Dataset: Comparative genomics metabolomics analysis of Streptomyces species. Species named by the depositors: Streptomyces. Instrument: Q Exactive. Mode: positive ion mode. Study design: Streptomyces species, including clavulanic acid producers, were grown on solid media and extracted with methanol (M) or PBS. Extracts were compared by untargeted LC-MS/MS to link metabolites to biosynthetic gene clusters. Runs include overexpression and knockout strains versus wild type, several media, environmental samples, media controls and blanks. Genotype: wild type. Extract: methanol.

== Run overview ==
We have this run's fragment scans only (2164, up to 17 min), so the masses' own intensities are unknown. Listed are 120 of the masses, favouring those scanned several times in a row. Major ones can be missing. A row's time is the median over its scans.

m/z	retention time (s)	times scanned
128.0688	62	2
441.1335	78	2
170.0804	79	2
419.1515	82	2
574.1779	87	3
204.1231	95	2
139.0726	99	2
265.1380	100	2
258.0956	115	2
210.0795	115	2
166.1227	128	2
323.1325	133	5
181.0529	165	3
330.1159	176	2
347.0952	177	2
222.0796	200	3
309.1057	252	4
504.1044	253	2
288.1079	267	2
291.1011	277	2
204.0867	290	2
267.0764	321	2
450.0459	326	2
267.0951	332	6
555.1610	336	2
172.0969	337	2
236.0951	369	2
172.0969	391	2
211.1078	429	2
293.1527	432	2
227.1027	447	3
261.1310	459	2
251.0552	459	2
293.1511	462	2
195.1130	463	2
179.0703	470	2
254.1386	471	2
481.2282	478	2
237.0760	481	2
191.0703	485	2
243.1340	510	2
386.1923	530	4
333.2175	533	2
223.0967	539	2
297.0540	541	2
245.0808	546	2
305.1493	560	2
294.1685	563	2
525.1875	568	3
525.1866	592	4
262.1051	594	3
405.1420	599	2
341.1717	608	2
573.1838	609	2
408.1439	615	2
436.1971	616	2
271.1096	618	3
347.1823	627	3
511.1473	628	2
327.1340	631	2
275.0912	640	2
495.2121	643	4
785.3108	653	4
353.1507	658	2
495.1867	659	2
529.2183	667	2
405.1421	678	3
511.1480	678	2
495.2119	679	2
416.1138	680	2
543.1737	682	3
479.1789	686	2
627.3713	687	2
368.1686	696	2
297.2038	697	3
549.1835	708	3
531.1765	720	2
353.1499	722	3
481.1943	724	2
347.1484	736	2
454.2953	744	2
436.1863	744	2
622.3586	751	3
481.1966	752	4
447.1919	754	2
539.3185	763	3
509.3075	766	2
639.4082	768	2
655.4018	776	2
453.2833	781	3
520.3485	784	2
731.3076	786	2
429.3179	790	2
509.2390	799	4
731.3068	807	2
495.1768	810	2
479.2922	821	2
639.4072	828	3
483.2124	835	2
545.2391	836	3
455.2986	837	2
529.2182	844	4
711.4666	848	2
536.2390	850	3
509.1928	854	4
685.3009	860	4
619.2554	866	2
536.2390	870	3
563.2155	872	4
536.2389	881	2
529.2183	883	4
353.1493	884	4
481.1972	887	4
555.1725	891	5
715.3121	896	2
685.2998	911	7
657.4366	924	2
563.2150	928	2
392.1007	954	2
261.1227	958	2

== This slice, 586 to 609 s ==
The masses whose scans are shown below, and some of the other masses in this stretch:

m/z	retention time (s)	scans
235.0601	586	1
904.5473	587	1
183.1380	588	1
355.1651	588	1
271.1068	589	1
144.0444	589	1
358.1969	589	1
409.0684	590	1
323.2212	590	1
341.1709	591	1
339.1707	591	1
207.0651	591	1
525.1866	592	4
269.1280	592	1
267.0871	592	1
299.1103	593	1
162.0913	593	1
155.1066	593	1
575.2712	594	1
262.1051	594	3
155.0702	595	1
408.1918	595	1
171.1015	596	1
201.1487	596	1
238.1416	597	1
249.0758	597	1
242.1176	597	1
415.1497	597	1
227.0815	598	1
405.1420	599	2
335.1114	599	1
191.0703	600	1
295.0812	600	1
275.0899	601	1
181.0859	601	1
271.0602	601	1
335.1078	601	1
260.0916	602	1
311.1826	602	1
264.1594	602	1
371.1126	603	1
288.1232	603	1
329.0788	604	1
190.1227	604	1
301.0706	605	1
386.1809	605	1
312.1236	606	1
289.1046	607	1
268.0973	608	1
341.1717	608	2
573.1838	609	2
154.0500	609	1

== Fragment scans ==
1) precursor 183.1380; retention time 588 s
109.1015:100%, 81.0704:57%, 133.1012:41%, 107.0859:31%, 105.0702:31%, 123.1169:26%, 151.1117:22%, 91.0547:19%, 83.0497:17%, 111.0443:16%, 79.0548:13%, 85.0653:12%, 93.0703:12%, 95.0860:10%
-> Level 3: related to the [M+H-H2O]+ ion of 3-hydroxy-4-decenoic acid, CCCCCC=CC(O)CC(=O)O, with +CH2 (+14.0157 Da). (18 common, 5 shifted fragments) Ion formula C11H19O2+. Reads as one more CH2 (methylated form or homolog). The formula is firmer than the structure.
Fragment ions: 79.0548 = C6H7+; 81.0704 = C6H9+; 83.0497 = C5H7O+; 85.0653 = C5H9O+; 91.0547 = C7H7+; 93.0703 = C7H9+; 95.0860 = C7H11+; 105.0702 = C8H9+; 107.0859 = C8H11+; 109.1015 = C8H13+; 111.0443 = C6H7O2+; 123.1169 = C9H15+; 133.1012 = C10H13+; 151.1117 = C10H15O+

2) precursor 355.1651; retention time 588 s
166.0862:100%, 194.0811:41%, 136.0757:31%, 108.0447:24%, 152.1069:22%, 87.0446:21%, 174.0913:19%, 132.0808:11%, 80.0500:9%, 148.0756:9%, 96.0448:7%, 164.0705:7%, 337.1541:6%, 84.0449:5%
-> Ion C20H23N2O4+, likely [M+H]+ of C20H22N2O4; structure open.
Fragment ions: 80.0500 = C5H6N+; 84.0449 = C4H6NO+; 87.0446 = C4H7O2+; 96.0448 = C5H6NO+; 108.0447 = C6H6NO+; 132.0808 = C9H10N+; 136.0757 = C8H10NO+; 148.0756 = C9H10NO+; 152.1069 = C9H14NO+; 164.0705 = C9H10NO2+; 166.0862 = C9H12NO2+; 174.0913 = C11H12NO+; 194.0811 = C10H12NO3+

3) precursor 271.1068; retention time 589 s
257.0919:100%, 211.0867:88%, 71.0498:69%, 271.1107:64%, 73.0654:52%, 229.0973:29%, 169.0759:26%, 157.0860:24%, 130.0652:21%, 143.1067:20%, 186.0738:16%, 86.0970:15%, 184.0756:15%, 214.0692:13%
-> Precursor loses C2H2O to 229.0973, C2H4O2 to 211.0867. By mass alone: 130.0652 C9H8N+, 86.0970 C5H12N+, 73.0654 C4H9O+. No formula scored well. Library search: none.

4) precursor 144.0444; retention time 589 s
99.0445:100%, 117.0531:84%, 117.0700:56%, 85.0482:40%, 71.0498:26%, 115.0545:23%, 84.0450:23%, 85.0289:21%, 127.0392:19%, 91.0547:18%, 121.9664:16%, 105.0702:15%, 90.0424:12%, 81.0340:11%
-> Ion formula probably C9H6NO+. This spectrum alone may not be enough to confirm it. Much of the strong signal is not assigned to this ion.

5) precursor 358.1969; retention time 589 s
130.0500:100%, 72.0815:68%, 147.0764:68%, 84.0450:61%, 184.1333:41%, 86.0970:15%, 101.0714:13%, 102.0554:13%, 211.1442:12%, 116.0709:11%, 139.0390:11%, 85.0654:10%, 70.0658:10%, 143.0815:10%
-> Ion C16H28N3O6+, likely [M+H]+ of C16H27N3O6; structure open.
Fragment ions: 70.0658 = C4H8N+; 72.0815 = C4H10N+; 84.0450 = C4H6NO+; 85.0654 = C5H9O+; 86.0970 = C5H12N+; 101.0714 = C4H9N2O+; 102.0554 = C4H8NO2+; 116.0709 = C5H10NO2+; 130.0500 = C5H8NO3+; 139.0390 = C7H7O3+; 143.0815 = C6H11N2O2+; 147.0764 = C5H11N2O3+; 184.1333 = C10H18NO2+; 211.1442 = C11H19N2O2+

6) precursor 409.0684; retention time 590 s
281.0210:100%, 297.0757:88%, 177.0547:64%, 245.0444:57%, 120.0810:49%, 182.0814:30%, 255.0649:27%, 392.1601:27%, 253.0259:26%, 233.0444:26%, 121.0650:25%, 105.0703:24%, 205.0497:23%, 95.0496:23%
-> Likely metal adduct ion.

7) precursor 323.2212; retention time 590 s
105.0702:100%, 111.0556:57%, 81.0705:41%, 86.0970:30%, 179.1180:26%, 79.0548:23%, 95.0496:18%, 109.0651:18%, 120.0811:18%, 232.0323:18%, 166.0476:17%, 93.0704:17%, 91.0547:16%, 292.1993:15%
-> By mass alone: 120.0811 C8H10N+, 111.0556 C5H7N2O+, 109.0651 C7H9O+, 105.0702 C8H9+, 95.0496 C6H7O+, 93.0704 C7H9+, 91.0547 C7H7+, 86.0970 C5H12N+, 81.0705 C6H9+, 79.0548 C6H7+. No formula scored well. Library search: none.

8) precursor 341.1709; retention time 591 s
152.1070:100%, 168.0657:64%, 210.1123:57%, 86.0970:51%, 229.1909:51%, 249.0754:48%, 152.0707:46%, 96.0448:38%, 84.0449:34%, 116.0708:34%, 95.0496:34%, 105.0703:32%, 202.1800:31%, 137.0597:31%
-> Ion C16H25N2O6+, likely [M+H]+ of C16H24N2O6; structure open. A better scan would help confirm this.
Structure candidates for C16H24N2O6 [M+H]+, most likely first: 13% Miridesap, O=C(O)C1CCCN1C(=O)CCCCC(=O)N1CCCC1C(=O)O; 87% not listed
Fragment ions: 84.0449 = C4H6NO+; 86.0970 = C5H12N+; 95.0496 = C6H7O+; 96.0448 = C5H6NO+; 105.0703 = C8H9+; 116.0708 = C5H10NO2+; 137.0597 = C8H9O2+; 152.0707 = C8H10NO2+; 152.1070 = C9H14NO+; 168.0657 = C8H10NO3+; 210.1123 = C11H16NO3+

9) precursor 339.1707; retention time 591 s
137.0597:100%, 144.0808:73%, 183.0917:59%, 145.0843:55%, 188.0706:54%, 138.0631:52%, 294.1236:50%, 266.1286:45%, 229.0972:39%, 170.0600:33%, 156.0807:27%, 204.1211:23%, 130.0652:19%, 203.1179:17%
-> Ion formula probably C20H23N2O3+. This spectrum alone may not be enough to confirm it.
Structure candidates for C20H22N2O3 [M+H]+, most likely first: 20% CC(=O)C1=C(O)C(Cc2c[nH]c3cccc(CC=C(C)C)c23)N=C1O; 9% CC(O)=C1C(=O)C2C3C4CNc5cccc(c54)CC3C(C)(C)N2C1=O; 4% CC(=O)C1=C(O)C2c3c[nH]c4cccc(c34)CC2C(C)(C)N(C)C1=O; 67% not listed
Fragment ions: 130.0652 = C9H8N+; 137.0597 = C8H9O2+; 144.0808 = C10H10N+; 156.0807 = C11H10N+; 170.0600 = C11H8NO+; 183.0917 = C12H11N2+; 188.0706 = C11H10NO2+; 203.1179 = C12H15N2O+; 229.0972 = C13H13N2O2+

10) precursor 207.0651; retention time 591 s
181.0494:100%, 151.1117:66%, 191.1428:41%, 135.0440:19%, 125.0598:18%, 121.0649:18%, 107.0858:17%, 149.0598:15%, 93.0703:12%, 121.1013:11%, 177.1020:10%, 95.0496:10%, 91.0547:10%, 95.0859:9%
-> The ion is C11H11O4+.
Fragment ions: 91.0547 = C7H7+; 93.0703 = C7H9+; 95.0496 = C6H7O+; 107.0858 = C8H11+; 121.0649 = C8H9O+; 125.0598 = C7H9O2+; 135.0440 = C8H7O2+; 149.0598 = C9H9O2+; 181.0494 = C9H9O4+

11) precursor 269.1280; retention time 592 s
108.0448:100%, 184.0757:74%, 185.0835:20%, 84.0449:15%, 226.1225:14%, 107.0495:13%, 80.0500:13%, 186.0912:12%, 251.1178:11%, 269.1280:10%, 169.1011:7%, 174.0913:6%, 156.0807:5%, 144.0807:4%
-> Likely calcium adduct ion: CaC10H24NO3Na+.

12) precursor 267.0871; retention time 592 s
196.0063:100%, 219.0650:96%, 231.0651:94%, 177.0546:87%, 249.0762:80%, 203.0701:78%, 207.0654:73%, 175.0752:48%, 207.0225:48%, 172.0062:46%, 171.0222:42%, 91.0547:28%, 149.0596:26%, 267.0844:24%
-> Ion C13H15O6+, likely [M+H]+ of C13H14O6; structure open.
Fragment ions: 91.0547 = C7H7+; 149.0596 = C9H9O2+; 175.0752 = C11H11O2+; 177.0546 = C10H9O3+; 203.0701 = C12H11O3+; 207.0654 = C11H11O4+; 219.0650 = C12H11O4+; 231.0651 = C13H11O4+; 249.0762 = C13H13O5+; 267.0844 = C13H15O6+ precursor

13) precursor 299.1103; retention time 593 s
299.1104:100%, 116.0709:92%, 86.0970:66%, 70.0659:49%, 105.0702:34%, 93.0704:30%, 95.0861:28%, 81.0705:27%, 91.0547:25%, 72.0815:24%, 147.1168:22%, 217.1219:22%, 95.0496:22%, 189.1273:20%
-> By mass alone: 147.1168 C11H15+, 116.0709 C5H10NO2+, 105.0702 C8H9+, 95.0861 C7H11+, 95.0496 C6H7O+, 93.0704 C7H9+, 91.0547 C7H7+, 86.0970 C5H12N+, 81.0705 C6H9+. No formula scored well. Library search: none.

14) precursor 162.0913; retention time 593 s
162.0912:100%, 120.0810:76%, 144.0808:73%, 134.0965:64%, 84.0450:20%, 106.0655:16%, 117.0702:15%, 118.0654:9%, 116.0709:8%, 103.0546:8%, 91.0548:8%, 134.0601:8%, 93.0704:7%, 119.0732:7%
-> The ion is C10H12NO+.
Fragment ions: 84.0450 = C4H6NO+; 91.0548 = C7H7+; 93.0704 = C7H9+; 103.0546 = C8H7+; 106.0655 = C7H8N+; 117.0702 = C9H9+; 118.0654 = C8H8N+; 120.0810 = C8H10N+; 134.0601 = C8H8NO+; 134.0965 = C9H12N+; 144.0808 = C10H10N+; 162.0912 = C10H12NO+ precursor

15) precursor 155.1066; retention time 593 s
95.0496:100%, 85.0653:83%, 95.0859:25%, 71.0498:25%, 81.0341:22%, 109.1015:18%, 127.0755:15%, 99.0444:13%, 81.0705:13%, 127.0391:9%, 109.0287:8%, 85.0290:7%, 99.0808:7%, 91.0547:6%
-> The ion is C9H15O2+.
Fragment ions: 71.0498 = C4H7O+; 81.0341 = C5H5O+; 81.0705 = C6H9+; 85.0290 = C4H5O2+; 85.0653 = C5H9O+; 91.0547 = C7H7+; 95.0496 = C6H7O+; 95.0859 = C7H11+; 99.0444 = C5H7O2+; 99.0808 = C6H11O+; 109.1015 = C8H13+; 127.0755 = C7H11O2+

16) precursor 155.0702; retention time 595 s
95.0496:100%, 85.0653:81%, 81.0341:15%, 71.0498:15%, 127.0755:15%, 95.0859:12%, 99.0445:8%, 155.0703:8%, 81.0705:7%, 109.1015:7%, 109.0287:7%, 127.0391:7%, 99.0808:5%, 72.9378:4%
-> The ion is C8H11O3+.
Fragment ions: 71.0498 = C4H7O+; 81.0341 = C5H5O+; 81.0705 = C6H9+; 85.0653 = C5H9O+; 95.0496 = C6H7O+; 99.0445 = C5H7O2+; 99.0808 = C6H11O+; 109.0287 = C6H5O2+; 127.0391 = C6H7O3+; 127.0755 = C7H11O2+; 155.0703 = C8H11O3+ precursor

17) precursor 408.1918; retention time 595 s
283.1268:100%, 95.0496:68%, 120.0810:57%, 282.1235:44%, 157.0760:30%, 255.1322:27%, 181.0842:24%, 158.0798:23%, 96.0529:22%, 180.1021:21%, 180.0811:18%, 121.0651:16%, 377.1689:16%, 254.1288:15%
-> By mass alone: 157.0760 C10H9N2+, 121.0651 C8H9O+, 120.0810 C8H10N+, 95.0496 C6H7O+. No formula scored well. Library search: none.

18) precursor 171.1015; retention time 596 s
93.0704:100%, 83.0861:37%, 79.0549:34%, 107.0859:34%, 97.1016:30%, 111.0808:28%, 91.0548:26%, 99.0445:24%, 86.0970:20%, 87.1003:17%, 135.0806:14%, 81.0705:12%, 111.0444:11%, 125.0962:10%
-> Level 4: C9H15O3+.
Fragment ions: 79.0549 = C6H7+; 81.0705 = C6H9+; 83.0861 = C6H11+; 91.0548 = C7H7+; 93.0704 = C7H9+; 97.1016 = C7H13+; 99.0445 = C5H7O2+; 107.0859 = C8H11+; 111.0444 = C6H7O2+; 111.0808 = C7H11O+; 125.0962 = C8H13O+; 135.0806 = C9H11O+

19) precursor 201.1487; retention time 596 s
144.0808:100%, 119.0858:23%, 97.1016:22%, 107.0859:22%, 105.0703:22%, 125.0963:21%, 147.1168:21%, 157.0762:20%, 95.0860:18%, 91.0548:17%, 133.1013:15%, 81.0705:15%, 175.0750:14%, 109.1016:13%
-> Precursor loses 3 H2O to 147.1168. By mass alone: 125.0963 C8H13O+, 109.1016 C8H13+, 97.1016 C7H13+, 95.0860 C7H11+, 81.0705 C6H9+. No formula scored well. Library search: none.

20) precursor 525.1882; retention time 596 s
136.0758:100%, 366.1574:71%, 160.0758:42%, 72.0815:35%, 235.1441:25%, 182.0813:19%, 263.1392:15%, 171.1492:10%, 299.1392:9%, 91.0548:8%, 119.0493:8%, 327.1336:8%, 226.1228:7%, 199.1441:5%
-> By mass alone: 171.1492 C9H19N2O+, 160.0758 C10H10NO+, 136.0758 C8H10NO+, 91.0548 C7H7+. Candidate ion formulas, none certain: C28H25N6O5+, score 0.10. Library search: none.

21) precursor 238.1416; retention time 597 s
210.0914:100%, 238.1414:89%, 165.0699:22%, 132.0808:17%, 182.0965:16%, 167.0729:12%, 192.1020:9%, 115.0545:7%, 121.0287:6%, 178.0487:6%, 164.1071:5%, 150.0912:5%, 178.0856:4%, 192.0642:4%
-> By mass alone: 164.1071 C10H14NO+. No formula scored well. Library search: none.

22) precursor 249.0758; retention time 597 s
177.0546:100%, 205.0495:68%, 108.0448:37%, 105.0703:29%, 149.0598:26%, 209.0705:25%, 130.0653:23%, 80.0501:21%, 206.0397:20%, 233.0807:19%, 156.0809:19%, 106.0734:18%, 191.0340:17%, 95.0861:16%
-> The ion is C13H13O5+.
Fragment ions: 105.0703 = C8H9+; 149.0598 = C9H9O2+; 177.0546 = C10H9O3+; 191.0340 = C10H7O4+; 205.0495 = C11H9O4+

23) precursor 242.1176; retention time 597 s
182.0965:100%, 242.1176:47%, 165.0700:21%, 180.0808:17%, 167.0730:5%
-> Ion C15H16NO2+, likely [M+H]+ of C15H15NO2; structure open.
Fragment ions: 165.0700 = C13H9+; 180.0808 = C13H10N+; 182.0965 = C13H12N+; 242.1176 = C15H16NO2+ precursor

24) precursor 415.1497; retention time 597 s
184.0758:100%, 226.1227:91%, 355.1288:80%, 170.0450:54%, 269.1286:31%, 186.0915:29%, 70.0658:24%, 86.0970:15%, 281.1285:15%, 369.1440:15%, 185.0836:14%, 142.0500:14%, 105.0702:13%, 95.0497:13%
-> Best formula C21H22N2O7 as [M+H]+; not identified further.
Fragment ions: 70.0658 = C4H8N+; 86.0970 = C5H12N+; 95.0497 = C6H7O+; 105.0702 = C8H9+; 142.0500 = C6H8NO3+; 170.0450 = C7H8NO4+; 184.0758 = C12H10NO+; 185.0836 = C12H11NO+•; 186.0915 = C12H12NO+; 226.1227 = C15H16NO+; 269.1286 = C16H17N2O2+; 281.1285 = C17H17N2O2+; 355.1288 = C19H19N2O5+

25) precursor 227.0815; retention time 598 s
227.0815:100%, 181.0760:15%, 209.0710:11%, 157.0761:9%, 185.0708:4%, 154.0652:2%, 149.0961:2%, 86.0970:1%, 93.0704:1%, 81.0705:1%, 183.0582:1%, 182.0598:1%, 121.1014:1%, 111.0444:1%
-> Ion C13H11N2O2+, likely [M+H]+ of C13H10N2O2; structure open.
Structure candidates for C13H10N2O2 [M+H]+, most likely first: 7% Sphecoline G, CC(=O)c1nc(O)cc2c1[nH]c1ccccc12; 5% 9-aminoacridine-1,3-diol, Nc1c2ccccc2nc2cc(O)cc(O)c12; 88% not listed
Fragment ions: 111.0444 = C6H7O2+; 154.0652 = C11H8N+; 157.0761 = C10H9N2+; 181.0760 = C12H9N2+; 182.0598 = C12H8NO+; 185.0708 = C11H9N2O+; 209.0710 = C13H9N2O+; 227.0815 = C13H11N2O2+ precursor

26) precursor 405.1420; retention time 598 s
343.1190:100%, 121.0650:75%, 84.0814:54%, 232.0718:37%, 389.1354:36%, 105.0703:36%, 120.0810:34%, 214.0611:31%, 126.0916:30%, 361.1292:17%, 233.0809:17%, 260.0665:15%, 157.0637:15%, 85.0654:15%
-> Ion formula probably C21H22N2NaO5+. This ion alone may not settle the call.
Fragment ions: 84.0814 = C5H10N+; 85.0654 = C5H9O+; 105.0703 = C8H9+; 120.0810 = C8H10N+; 121.0650 = C8H9O+; 126.0916 = C7H12NO+; 157.0637 = C9H10NaO+; 214.0611 = C11H11NaO3+•; 232.0718 = C11H13NaO4+•; 233.0809 = C13H13O4+; 260.0665 = C12H13NaO5+•; 343.1190 = C20H18NNaO3+•; 361.1292 = C20H20NNaO4+•

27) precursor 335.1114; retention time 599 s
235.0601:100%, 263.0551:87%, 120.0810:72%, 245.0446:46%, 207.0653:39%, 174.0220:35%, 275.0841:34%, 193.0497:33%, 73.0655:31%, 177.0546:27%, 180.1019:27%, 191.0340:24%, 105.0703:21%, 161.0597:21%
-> Likely metal adduct ion.

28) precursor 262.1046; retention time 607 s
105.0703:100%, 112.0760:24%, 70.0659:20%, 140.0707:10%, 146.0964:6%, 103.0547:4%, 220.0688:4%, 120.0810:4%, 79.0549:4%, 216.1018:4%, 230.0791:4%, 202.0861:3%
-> By mass alone: 146.0964 C10H12N+, 140.0707 C7H10NO2+, 112.0760 C6H10NO+, 105.0703 C8H9+. Candidate ion formulas, none certain: C10H20N3OS2+, score 0.10. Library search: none.

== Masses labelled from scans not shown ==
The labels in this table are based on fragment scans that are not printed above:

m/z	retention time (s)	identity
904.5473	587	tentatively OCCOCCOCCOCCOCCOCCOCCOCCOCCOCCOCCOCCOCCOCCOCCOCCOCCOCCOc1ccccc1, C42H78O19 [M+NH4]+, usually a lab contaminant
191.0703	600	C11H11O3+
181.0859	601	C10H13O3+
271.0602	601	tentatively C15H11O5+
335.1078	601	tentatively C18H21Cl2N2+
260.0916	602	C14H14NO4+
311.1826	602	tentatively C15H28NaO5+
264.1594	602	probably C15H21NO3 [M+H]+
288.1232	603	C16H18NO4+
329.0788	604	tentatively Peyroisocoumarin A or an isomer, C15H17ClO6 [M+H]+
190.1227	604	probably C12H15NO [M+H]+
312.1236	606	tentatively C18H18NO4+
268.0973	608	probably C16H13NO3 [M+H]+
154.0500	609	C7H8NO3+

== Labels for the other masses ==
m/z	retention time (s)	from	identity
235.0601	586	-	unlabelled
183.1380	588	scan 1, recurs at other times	C11H19O2+ (perhaps background, or a peak's tail)
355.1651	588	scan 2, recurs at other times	probably C20H22N2O4 [M+H]+ (perhaps background, or a peak's tail)
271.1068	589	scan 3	unlabelled
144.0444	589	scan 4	tentatively C9H6NO+ (the spectrum may be mixed)
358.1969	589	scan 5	probably C16H27N3O6 [M+H]+
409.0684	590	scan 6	probably a metal adduct ion
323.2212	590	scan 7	unlabelled
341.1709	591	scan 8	probably C16H24N2O6 [M+H]+
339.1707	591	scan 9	tentatively C20H23N2O3+
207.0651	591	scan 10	C11H11O4+
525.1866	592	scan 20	unlabelled
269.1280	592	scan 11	probably a calcium adduct ion
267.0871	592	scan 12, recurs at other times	probably C13H14O6 [M+H]+ (perhaps background, or a peak's tail)
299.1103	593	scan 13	unlabelled
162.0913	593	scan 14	C10H12NO+
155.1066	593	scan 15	C9H15O2+
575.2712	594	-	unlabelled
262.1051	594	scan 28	unlabelled
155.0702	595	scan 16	C8H11O3+
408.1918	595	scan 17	unlabelled
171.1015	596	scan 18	C9H15O3+
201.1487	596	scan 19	unlabelled
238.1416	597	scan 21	unlabelled
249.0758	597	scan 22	C13H13O5+
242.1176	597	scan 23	probably C15H15NO2 [M+H]+
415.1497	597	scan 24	probably C21H22N2O7 [M+H]+
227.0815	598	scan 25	probably C13H10N2O2 [M+H]+
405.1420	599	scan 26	tentatively C21H22N2NaO5+
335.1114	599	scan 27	probably a metal adduct ion
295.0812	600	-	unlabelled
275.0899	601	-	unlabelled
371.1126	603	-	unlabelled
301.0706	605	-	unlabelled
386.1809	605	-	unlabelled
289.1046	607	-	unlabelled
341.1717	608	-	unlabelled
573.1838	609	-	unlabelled